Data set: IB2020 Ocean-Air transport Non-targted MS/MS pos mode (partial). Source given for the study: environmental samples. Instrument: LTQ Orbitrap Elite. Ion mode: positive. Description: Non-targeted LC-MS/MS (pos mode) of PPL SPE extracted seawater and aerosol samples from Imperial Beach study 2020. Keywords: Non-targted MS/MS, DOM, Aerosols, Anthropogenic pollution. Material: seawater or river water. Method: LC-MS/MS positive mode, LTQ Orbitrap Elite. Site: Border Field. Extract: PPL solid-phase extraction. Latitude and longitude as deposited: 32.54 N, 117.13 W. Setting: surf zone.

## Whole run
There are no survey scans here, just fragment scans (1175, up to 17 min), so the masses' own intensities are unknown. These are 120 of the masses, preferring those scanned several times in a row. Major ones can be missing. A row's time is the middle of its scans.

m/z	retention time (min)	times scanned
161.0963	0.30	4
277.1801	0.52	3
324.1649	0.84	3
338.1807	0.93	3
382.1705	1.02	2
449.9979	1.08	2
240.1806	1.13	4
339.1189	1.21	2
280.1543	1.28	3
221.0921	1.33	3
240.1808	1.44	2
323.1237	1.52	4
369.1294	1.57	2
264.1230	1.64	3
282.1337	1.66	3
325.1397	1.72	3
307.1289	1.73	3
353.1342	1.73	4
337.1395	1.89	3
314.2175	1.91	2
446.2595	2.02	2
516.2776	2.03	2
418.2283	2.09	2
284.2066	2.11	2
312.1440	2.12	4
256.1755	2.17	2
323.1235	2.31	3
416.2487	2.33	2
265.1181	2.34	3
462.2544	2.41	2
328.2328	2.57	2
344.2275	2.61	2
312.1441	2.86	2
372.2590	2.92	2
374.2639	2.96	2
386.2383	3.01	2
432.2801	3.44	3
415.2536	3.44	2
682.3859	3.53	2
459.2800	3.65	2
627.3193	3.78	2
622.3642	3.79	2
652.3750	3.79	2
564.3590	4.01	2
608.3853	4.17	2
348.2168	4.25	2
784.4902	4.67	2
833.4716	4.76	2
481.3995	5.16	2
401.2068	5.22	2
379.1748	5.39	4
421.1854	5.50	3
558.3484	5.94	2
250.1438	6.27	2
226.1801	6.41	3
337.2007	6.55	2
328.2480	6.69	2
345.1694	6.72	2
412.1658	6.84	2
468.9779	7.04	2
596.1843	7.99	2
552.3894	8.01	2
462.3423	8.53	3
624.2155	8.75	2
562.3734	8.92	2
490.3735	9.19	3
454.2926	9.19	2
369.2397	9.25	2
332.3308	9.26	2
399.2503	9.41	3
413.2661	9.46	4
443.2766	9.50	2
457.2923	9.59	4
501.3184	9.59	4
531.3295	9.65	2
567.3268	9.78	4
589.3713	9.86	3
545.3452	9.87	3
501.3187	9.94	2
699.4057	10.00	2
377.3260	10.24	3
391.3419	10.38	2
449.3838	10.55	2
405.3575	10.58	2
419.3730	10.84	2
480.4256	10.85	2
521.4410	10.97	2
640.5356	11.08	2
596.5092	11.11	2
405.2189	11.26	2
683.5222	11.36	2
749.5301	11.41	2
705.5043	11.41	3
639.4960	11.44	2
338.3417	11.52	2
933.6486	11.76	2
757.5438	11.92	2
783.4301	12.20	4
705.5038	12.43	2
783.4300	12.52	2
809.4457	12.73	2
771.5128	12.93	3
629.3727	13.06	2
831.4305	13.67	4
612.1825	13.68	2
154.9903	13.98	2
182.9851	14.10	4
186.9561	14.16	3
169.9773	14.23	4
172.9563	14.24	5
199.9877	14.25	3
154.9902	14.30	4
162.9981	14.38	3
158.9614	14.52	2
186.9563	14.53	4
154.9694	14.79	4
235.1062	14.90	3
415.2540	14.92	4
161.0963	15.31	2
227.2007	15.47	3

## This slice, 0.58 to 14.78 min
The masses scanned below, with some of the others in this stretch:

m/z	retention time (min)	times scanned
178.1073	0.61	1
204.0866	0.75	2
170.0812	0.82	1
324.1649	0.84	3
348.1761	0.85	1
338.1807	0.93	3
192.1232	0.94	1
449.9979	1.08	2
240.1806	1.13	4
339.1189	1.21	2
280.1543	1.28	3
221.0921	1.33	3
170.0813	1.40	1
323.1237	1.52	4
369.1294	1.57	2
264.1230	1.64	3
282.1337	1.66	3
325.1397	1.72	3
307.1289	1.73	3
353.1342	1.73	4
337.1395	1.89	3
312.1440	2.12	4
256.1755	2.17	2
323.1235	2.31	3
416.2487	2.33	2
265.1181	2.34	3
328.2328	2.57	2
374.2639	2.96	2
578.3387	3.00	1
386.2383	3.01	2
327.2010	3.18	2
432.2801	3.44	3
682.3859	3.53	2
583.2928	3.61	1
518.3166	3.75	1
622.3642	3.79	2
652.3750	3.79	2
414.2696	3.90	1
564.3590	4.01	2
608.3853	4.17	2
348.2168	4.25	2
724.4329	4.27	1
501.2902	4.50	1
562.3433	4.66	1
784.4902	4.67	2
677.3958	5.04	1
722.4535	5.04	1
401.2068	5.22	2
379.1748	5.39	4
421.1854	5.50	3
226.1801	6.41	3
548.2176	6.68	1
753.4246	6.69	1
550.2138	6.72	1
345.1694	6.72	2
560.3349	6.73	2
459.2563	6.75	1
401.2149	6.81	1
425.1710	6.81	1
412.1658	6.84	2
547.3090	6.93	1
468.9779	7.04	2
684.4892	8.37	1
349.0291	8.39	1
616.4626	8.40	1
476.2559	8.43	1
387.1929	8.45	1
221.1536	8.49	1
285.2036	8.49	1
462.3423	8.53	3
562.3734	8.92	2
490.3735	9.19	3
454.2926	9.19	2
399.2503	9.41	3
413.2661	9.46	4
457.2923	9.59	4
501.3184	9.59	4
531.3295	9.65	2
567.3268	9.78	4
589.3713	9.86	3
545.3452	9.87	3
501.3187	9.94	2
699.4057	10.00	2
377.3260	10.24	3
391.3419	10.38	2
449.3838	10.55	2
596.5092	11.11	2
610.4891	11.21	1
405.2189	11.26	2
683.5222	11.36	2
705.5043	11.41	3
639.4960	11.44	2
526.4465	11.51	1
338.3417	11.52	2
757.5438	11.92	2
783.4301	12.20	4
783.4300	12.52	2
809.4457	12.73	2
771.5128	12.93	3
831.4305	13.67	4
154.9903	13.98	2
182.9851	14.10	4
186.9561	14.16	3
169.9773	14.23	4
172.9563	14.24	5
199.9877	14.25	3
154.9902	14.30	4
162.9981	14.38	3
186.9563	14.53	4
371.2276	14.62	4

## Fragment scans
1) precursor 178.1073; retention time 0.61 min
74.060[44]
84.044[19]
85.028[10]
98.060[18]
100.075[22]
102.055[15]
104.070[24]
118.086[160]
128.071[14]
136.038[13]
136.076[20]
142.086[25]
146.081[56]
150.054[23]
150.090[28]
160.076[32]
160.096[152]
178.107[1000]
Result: Ion formula C7H16NO4+; adduct and structure open.

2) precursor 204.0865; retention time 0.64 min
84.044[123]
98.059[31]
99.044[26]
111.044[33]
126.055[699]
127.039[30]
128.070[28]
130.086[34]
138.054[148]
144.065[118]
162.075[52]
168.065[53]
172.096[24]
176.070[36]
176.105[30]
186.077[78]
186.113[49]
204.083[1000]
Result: Ion formula C8H14NO5+; adduct and structure open.

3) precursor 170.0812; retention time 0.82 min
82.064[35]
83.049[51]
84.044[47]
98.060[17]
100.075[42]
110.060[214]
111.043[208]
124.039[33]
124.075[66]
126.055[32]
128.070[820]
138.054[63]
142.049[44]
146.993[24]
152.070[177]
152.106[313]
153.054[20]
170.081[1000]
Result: Ion formula C8H12NO3+; adduct and structure open.

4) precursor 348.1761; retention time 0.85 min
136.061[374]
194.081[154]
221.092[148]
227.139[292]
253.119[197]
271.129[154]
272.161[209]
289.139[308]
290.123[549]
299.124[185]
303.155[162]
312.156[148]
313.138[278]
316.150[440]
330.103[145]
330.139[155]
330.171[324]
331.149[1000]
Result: Mass differences fit NH3 to 331.149, H2O + NH3 to 313.138. Fragments with one fitting formula: 136.061 C5H6N5+. Often a marker: 136.061 (protonated adenine); isomers are possible. Tentative formulas, best first: C15H30N3O2S2+ 0.11. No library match.

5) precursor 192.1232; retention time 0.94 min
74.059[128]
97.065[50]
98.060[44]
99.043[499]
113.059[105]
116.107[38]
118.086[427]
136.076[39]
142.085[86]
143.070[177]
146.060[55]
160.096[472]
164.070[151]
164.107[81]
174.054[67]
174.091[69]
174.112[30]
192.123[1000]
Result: Ion formula C8H18NO4+; adduct and structure open.

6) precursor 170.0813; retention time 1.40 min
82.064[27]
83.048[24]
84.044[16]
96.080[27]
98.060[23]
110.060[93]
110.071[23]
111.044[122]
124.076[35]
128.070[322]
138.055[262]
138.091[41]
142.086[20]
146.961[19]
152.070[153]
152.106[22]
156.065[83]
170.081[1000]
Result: Ion formula C8H12NO3+; adduct and structure open.

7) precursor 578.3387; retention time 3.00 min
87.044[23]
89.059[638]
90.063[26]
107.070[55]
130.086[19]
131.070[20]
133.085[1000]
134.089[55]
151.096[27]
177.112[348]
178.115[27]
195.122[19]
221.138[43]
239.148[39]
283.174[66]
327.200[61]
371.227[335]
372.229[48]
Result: Tentative composition C24H52NO14+.

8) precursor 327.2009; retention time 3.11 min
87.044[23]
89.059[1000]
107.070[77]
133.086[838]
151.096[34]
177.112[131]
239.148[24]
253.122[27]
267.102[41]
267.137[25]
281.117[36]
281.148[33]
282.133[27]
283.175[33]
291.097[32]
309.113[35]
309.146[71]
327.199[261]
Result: heptaethylene glycol, OCCOCCOCCOCCOCCOCCOCCO or a close isomer (C14H30O8, [M+H]+).
Chance of each structure for C14H30O8 [M+H]+: heptaethylene glycol, OCCOCCOCCOCCOCCOCCOCCO: 0.43; something else: 0.57

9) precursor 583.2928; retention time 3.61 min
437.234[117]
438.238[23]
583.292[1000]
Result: Mass differences fit C6H10O4 to 437.234. Tentative composition C24H48NaO14+.

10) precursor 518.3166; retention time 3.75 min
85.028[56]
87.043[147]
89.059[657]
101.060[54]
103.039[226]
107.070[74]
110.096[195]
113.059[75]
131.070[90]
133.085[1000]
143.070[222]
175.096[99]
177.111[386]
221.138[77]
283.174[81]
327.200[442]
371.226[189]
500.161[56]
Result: C22H48NO12+; most likely C22H44O12 as [M+NH4]+. No structure assigned.

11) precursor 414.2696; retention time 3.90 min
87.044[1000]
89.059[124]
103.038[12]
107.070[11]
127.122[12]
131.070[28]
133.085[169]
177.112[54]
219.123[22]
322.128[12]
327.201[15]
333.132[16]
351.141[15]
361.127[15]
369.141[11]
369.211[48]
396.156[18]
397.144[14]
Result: Tentative composition C18H40NO9+. The call may need more than this one scan.
Chance of each structure: C=COCCOCCOCCOCCOCCOCCOCCOCCO as [M+NH4]+: 0.08; NCCOCCOCCOCCOCCOCCOCCOCCOCCO as [M+H]+: 0.05; something else: 0.87

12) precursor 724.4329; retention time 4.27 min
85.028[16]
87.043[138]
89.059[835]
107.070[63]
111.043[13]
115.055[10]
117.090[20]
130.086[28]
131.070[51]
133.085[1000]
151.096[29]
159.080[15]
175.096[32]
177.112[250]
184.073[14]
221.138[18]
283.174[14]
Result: C31H66NO17+; most likely C31H62O17 as [M+NH4]+. No structure assigned.

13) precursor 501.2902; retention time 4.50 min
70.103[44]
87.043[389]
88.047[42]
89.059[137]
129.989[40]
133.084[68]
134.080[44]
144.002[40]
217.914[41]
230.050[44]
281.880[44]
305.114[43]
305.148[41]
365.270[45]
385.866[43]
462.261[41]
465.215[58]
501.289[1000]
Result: Ion formula C22H45O12+; adduct and structure open. This scan alone may not settle the call.

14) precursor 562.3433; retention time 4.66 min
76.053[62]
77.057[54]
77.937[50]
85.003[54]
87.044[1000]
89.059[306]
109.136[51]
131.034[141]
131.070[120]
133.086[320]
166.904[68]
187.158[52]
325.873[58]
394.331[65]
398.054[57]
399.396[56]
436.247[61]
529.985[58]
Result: C24H52NO13+; most likely C24H48O13 as [M+NH4]+. No structure assigned. This scan alone may not settle the call.
Chance of each structure for C24H48O13 [M+NH4]+: COC(=O)CCOCCOCCOCCOCCOCCOCCOCCOCCOCCOCCO: 0.42; something else: 0.58

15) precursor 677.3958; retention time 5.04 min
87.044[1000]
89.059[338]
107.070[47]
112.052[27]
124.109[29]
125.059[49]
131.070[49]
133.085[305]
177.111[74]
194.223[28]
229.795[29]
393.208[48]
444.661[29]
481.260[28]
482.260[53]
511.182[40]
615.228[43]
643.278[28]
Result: C30H61O16+; most likely C30H60O16 as [M+H]+. No structure assigned.
Chance of each structure for C30H60O16 [M+H]+: CC(=O)OCCOCCOCCOCCOCCOCCOCCOCCOCCOCCOCCOCCOCCOCCO (in silico): 0.14; COC(=O)CCOCCOCCOCCOCCOCCOCCOCCOCCOCCOCCOCCOCCOCCO (in silico): 0.03; OCCOCCOCCOCCOCCOCCOC=COCCOCCOCCOCCOCCOCCOCCOCCO (in silico): 0.03; something else: 0.80

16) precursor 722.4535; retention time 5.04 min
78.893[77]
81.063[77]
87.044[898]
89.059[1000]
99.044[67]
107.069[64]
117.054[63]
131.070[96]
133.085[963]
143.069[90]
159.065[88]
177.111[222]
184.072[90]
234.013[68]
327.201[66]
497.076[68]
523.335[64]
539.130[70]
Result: Tentative composition C32H68NO16+.

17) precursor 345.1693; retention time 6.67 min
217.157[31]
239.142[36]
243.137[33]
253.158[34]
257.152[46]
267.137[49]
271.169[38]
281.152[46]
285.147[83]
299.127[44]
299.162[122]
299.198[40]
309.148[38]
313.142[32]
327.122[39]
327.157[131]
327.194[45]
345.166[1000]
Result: Mass differences fit H2O to 327.157, CH2O2 to 299.162, C2H4O2 to 285.147, CH2O2 + H2O to 281.152. Formula: undetermined. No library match.

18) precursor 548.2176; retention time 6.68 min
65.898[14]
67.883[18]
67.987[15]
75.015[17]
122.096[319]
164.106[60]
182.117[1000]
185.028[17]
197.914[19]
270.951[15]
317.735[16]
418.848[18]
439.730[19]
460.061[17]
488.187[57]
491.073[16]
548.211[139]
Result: Fragments with one fitting formula: 164.106 C10H14NO+, 122.096 C8H12N+. Tentative formulas, best first: C20H38NO16+ 0.45; C24H40NO9P2+ 0.30; C33H30N3O5+ 0.23. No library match.

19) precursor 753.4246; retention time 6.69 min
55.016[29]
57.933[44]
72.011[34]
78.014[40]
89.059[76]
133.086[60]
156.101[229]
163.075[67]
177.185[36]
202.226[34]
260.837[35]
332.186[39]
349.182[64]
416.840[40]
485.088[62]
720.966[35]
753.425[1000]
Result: Ion formula C34H66NaO16+; adduct and structure open. This ion alone may not settle the call.

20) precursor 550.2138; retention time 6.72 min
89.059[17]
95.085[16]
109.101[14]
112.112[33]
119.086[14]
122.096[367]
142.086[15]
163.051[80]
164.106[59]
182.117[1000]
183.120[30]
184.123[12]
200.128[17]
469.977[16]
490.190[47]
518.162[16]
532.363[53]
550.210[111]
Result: Fragments with one fitting formula: 164.106 C10H14NO+, 122.096 C8H12N+. Formula: undetermined. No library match.

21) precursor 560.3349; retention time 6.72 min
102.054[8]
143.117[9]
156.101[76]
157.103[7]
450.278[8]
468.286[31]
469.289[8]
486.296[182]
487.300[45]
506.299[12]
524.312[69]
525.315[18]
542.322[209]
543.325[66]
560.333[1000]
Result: Mass differences fit H2O to 542.322, 2 H2O to 524.312. Fragments with one fitting formula: 156.101 C8H14NO2+. Formula: undetermined. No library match.

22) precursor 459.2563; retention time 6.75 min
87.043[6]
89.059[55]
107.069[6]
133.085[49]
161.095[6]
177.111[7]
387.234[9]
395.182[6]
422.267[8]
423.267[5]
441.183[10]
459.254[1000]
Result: Fragments with one fitting formula: 133.085 C6H13O3+, 89.059 C4H9O2+. Often a marker: 133.085 (polyethylene glycol unit), 89.059 (polyethylene glycol unit); isomers are possible. Formula: undetermined. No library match.

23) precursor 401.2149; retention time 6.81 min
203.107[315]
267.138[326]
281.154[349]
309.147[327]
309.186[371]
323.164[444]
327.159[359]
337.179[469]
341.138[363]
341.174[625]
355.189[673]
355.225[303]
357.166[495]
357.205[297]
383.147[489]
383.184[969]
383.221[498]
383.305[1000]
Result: Likely metal adduct ion.

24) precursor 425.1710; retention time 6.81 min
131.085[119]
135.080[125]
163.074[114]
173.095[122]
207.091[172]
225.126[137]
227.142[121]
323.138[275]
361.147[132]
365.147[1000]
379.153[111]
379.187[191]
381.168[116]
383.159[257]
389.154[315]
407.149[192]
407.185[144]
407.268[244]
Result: Mass differences fit C2H2O to 383.159. Tentative composition C23H25N2O6+.

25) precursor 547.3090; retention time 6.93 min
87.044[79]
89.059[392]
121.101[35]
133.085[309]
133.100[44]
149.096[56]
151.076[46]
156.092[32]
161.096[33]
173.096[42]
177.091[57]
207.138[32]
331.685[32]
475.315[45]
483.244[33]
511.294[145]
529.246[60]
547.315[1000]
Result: Fragments with one fitting formula: 133.085 C6H13O3+, 121.101 C9H13+, 89.059 C4H9O2+, 87.044 C4H7O2+. Often a marker: 133.085 (polyethylene glycol unit), 89.059 (polyethylene glycol unit); isomers are possible. Formula: undetermined. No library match.

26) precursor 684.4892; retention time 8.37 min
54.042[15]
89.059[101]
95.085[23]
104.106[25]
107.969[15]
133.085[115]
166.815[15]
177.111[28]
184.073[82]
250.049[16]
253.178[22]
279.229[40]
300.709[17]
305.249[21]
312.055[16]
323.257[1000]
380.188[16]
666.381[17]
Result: Tentative composition C34H70NO12+. The call may need more than this one scan.

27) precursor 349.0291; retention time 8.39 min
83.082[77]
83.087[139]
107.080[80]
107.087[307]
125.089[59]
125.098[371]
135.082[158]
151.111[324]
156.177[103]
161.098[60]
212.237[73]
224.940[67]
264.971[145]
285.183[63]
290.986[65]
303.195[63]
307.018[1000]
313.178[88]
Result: Mass differences fit C2H2O to 307.018. Formula: undetermined. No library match.

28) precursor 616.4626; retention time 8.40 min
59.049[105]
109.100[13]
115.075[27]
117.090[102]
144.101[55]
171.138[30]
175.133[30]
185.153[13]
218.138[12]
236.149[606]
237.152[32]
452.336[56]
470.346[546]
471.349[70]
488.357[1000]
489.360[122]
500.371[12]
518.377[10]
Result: Ion formula C30H66NO11+; adduct and structure open. This scan alone may not settle the call.

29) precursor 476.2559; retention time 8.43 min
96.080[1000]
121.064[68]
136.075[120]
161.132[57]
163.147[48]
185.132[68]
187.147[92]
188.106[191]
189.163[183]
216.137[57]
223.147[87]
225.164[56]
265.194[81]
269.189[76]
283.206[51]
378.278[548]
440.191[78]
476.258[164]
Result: Mass differences fit H3PO4 to 378.278. Fragments with one fitting formula: 161.132 C12H17+, 136.075 C8H10NO+, 121.064 C8H9O+, 96.080 C6H10N+. Tentative formulas, best first: C26H39NO5P+ 0.53. The first would be C26H38NO5P as [M+H]+. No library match.

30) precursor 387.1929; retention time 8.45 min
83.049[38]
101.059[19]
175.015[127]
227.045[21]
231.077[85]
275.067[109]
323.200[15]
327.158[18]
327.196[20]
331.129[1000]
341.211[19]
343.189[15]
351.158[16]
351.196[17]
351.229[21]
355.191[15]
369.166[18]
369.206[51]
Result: Mass differences fit C4H8 to 331.129. Tentative formulas, best first: C24H28NaO3+ 0.13. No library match.

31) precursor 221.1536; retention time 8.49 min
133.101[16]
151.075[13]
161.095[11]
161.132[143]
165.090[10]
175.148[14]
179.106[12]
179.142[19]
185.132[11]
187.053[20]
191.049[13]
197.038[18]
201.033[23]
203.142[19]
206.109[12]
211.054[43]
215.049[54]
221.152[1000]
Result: Mass differences fit H2O to 203.142, C2H2O to 179.142, C2H4O2 to 161.132. C14H21O2+; most likely C14H20O2 as [M+H]+. No structure assigned.

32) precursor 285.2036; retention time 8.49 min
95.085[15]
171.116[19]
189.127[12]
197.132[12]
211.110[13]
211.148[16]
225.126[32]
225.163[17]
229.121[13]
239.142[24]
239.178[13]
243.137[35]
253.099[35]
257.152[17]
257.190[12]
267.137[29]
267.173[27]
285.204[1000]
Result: Fragments with one fitting formula: 95.085 C7H11+. Formula: undetermined. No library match.

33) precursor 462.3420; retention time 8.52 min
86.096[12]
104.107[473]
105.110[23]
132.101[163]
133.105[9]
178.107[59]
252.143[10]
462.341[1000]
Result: Tentatively LDGCC 14:0, CCCCCCCCCCCCCC(=O)OCC(O)COC(OCC[N+](C)(C)C)C(=O)[O-] or a related isomer (C24H47NO7, [M+H]+).

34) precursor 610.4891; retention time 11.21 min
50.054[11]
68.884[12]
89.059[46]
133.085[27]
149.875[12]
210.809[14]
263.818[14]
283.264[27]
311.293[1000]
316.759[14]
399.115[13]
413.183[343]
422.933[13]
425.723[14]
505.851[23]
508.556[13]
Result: C32H68NO9+; most likely C32H64O9 as [M+NH4]+. No structure assigned. This scan alone may not settle the call.
Chance of each structure for C32H64O9 [M+NH4]+: CCCCCCCCCCCCCCCCCC(=O)OCCOCCOCCOCCOCCOCCOCCO: 0.38; something else: 0.62

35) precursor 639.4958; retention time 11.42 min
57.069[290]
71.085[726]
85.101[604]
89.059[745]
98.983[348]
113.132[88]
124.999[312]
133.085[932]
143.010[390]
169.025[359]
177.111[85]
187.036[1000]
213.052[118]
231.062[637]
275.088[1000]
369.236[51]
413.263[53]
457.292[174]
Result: C34H72O8P+; most likely C34H71O8P as [M+H]+. No structure assigned.

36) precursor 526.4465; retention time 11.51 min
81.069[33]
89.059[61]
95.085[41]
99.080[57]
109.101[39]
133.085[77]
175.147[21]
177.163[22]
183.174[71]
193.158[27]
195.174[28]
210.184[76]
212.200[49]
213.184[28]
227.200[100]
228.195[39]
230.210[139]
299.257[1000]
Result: Tentative composition C31H60NO5+.

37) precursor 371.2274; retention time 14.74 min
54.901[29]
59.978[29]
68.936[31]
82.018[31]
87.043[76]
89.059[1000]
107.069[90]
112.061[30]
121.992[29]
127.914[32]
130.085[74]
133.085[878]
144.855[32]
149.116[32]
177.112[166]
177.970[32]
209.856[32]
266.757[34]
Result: Octaethylene glycol, OCCOCCOCCOCCOCCOCCOCCOCCO or a close isomer (C16H34O9, [M+H]+). Likely class: Organooxygen compounds.
Chance of each structure for C16H34O9 [M+H]+: Octaethylene glycol, OCCOCCOCCOCCOCCOCCOCCOCCO: 0.46; something else: 0.54

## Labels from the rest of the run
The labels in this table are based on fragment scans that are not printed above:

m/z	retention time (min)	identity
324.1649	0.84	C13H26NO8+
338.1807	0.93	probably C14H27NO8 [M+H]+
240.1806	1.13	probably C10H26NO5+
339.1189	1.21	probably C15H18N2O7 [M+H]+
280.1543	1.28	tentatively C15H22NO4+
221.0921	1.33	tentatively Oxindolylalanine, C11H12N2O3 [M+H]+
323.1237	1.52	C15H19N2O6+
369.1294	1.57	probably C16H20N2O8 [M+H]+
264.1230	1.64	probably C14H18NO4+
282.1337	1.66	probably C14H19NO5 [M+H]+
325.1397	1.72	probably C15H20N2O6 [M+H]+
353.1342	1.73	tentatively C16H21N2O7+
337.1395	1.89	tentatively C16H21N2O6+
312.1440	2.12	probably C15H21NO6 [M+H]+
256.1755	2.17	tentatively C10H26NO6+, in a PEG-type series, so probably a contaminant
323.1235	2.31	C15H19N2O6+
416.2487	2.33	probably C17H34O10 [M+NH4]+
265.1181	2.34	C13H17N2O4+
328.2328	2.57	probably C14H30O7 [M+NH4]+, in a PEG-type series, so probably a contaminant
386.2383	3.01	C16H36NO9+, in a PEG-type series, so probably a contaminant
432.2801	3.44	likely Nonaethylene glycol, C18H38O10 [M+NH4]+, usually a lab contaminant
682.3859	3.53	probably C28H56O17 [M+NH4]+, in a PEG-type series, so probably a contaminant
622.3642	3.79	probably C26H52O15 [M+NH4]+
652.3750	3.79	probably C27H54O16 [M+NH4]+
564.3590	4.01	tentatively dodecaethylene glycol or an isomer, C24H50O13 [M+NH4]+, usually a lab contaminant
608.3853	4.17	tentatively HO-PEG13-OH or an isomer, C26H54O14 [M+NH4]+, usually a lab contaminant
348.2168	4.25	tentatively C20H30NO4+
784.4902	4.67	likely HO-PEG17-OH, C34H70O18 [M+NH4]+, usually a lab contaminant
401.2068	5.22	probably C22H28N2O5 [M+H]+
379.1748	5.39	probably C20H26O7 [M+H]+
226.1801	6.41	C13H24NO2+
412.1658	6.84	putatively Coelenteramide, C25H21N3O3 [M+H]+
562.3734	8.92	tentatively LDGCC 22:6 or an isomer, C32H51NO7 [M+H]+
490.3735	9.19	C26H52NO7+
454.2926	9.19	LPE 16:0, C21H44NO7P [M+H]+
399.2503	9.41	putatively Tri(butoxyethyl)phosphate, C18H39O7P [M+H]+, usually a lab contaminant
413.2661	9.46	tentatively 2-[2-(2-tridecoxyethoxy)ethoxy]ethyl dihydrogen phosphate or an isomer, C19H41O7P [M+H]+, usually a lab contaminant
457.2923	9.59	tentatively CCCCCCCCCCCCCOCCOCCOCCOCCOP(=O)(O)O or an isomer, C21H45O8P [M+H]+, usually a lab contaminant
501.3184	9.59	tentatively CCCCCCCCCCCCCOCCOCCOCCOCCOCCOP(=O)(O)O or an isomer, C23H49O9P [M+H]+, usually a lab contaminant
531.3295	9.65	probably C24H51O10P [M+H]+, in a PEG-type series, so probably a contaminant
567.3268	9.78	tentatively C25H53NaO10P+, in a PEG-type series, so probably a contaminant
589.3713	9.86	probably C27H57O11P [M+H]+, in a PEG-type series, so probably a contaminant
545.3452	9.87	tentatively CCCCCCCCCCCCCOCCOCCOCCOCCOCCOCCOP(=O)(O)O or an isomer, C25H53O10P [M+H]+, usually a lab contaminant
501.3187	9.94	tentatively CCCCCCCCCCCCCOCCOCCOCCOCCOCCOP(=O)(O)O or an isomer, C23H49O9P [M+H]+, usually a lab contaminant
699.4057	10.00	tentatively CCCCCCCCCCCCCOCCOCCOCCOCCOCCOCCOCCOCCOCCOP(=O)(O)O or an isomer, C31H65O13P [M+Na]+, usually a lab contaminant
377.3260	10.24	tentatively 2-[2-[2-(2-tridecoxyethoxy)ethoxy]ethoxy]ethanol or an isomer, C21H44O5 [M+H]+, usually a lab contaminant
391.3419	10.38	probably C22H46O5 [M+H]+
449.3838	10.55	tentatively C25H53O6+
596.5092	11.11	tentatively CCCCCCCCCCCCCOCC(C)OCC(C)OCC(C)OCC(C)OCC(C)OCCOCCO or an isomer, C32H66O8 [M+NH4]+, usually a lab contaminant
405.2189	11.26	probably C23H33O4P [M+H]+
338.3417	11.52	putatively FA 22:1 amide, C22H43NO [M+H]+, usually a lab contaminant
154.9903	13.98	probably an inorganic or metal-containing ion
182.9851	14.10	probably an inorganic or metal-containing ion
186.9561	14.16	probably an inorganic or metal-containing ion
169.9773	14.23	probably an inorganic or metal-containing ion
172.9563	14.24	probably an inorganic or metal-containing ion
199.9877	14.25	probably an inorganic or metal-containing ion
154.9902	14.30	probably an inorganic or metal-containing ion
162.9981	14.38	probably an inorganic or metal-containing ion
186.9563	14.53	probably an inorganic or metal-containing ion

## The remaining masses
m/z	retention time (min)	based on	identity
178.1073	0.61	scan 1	C7H16NO4+
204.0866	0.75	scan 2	C8H14NO5+
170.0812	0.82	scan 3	C8H12NO3+
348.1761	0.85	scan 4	unknown
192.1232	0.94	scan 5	C8H18NO4+
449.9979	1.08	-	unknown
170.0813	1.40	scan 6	C8H12NO3+
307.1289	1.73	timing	probably [M+H-H2O]+ of the molecule that gives 325.1397 (C15H20N2O6)
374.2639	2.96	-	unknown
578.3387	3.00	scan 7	tentatively C24H52NO14+
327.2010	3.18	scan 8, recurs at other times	heptaethylene glycol or an isomer, C14H30O8 [M+H]+, usually a lab contaminant (perhaps background, or a peak's tail)
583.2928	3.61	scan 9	tentatively C24H48NaO14+
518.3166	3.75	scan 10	probably C22H44O12 [M+NH4]+, in a PEG-type series, so probably a contaminant
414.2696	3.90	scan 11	tentatively C18H40NO9+
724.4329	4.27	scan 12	probably C31H62O17 [M+NH4]+
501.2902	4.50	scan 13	probably C22H45O12+
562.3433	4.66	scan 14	probably C24H48O13 [M+NH4]+, in a PEG-type series, so probably a contaminant
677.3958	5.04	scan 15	probably C30H60O16 [M+H]+
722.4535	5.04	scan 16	tentatively C32H68NO16+
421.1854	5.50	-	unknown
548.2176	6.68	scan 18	unknown
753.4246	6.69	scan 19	probably C34H66NaO16+
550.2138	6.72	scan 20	unknown
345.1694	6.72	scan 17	unknown
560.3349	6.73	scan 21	unknown
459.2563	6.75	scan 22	unknown
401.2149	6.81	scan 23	probably a metal adduct ion
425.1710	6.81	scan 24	tentatively C23H25N2O6+
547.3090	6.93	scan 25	unknown
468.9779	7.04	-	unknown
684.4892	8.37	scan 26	tentatively C34H70NO12+
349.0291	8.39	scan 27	unknown
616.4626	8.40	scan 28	probably C30H66NO11+
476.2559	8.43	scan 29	unknown
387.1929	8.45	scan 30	unknown
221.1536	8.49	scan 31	probably C14H20O2 [M+H]+
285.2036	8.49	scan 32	unknown
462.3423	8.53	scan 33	tentatively LDGCC 14:0 or an isomer, C24H47NO7 [M+H]+
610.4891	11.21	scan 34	probably C32H64O9 [M+NH4]+
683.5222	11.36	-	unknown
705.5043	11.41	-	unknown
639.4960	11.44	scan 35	probably C34H71O8P [M+H]+
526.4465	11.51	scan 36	tentatively C31H60NO5+
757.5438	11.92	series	likely a PEG-type polymer or detergent, in a series 44.026 Da apart in neutral mass
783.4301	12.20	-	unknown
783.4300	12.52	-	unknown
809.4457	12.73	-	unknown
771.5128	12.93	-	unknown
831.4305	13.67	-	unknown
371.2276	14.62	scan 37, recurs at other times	Octaethylene glycol or an isomer, C16H34O9 [M+H]+, usually a lab contaminant (perhaps background, or a peak's tail)

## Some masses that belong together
- At 1.72 min, 2 masses probably come from one molecule, C15H20N2O6: 325.1397 [M+H]+ and 307.1289 [M+H-H2O]+.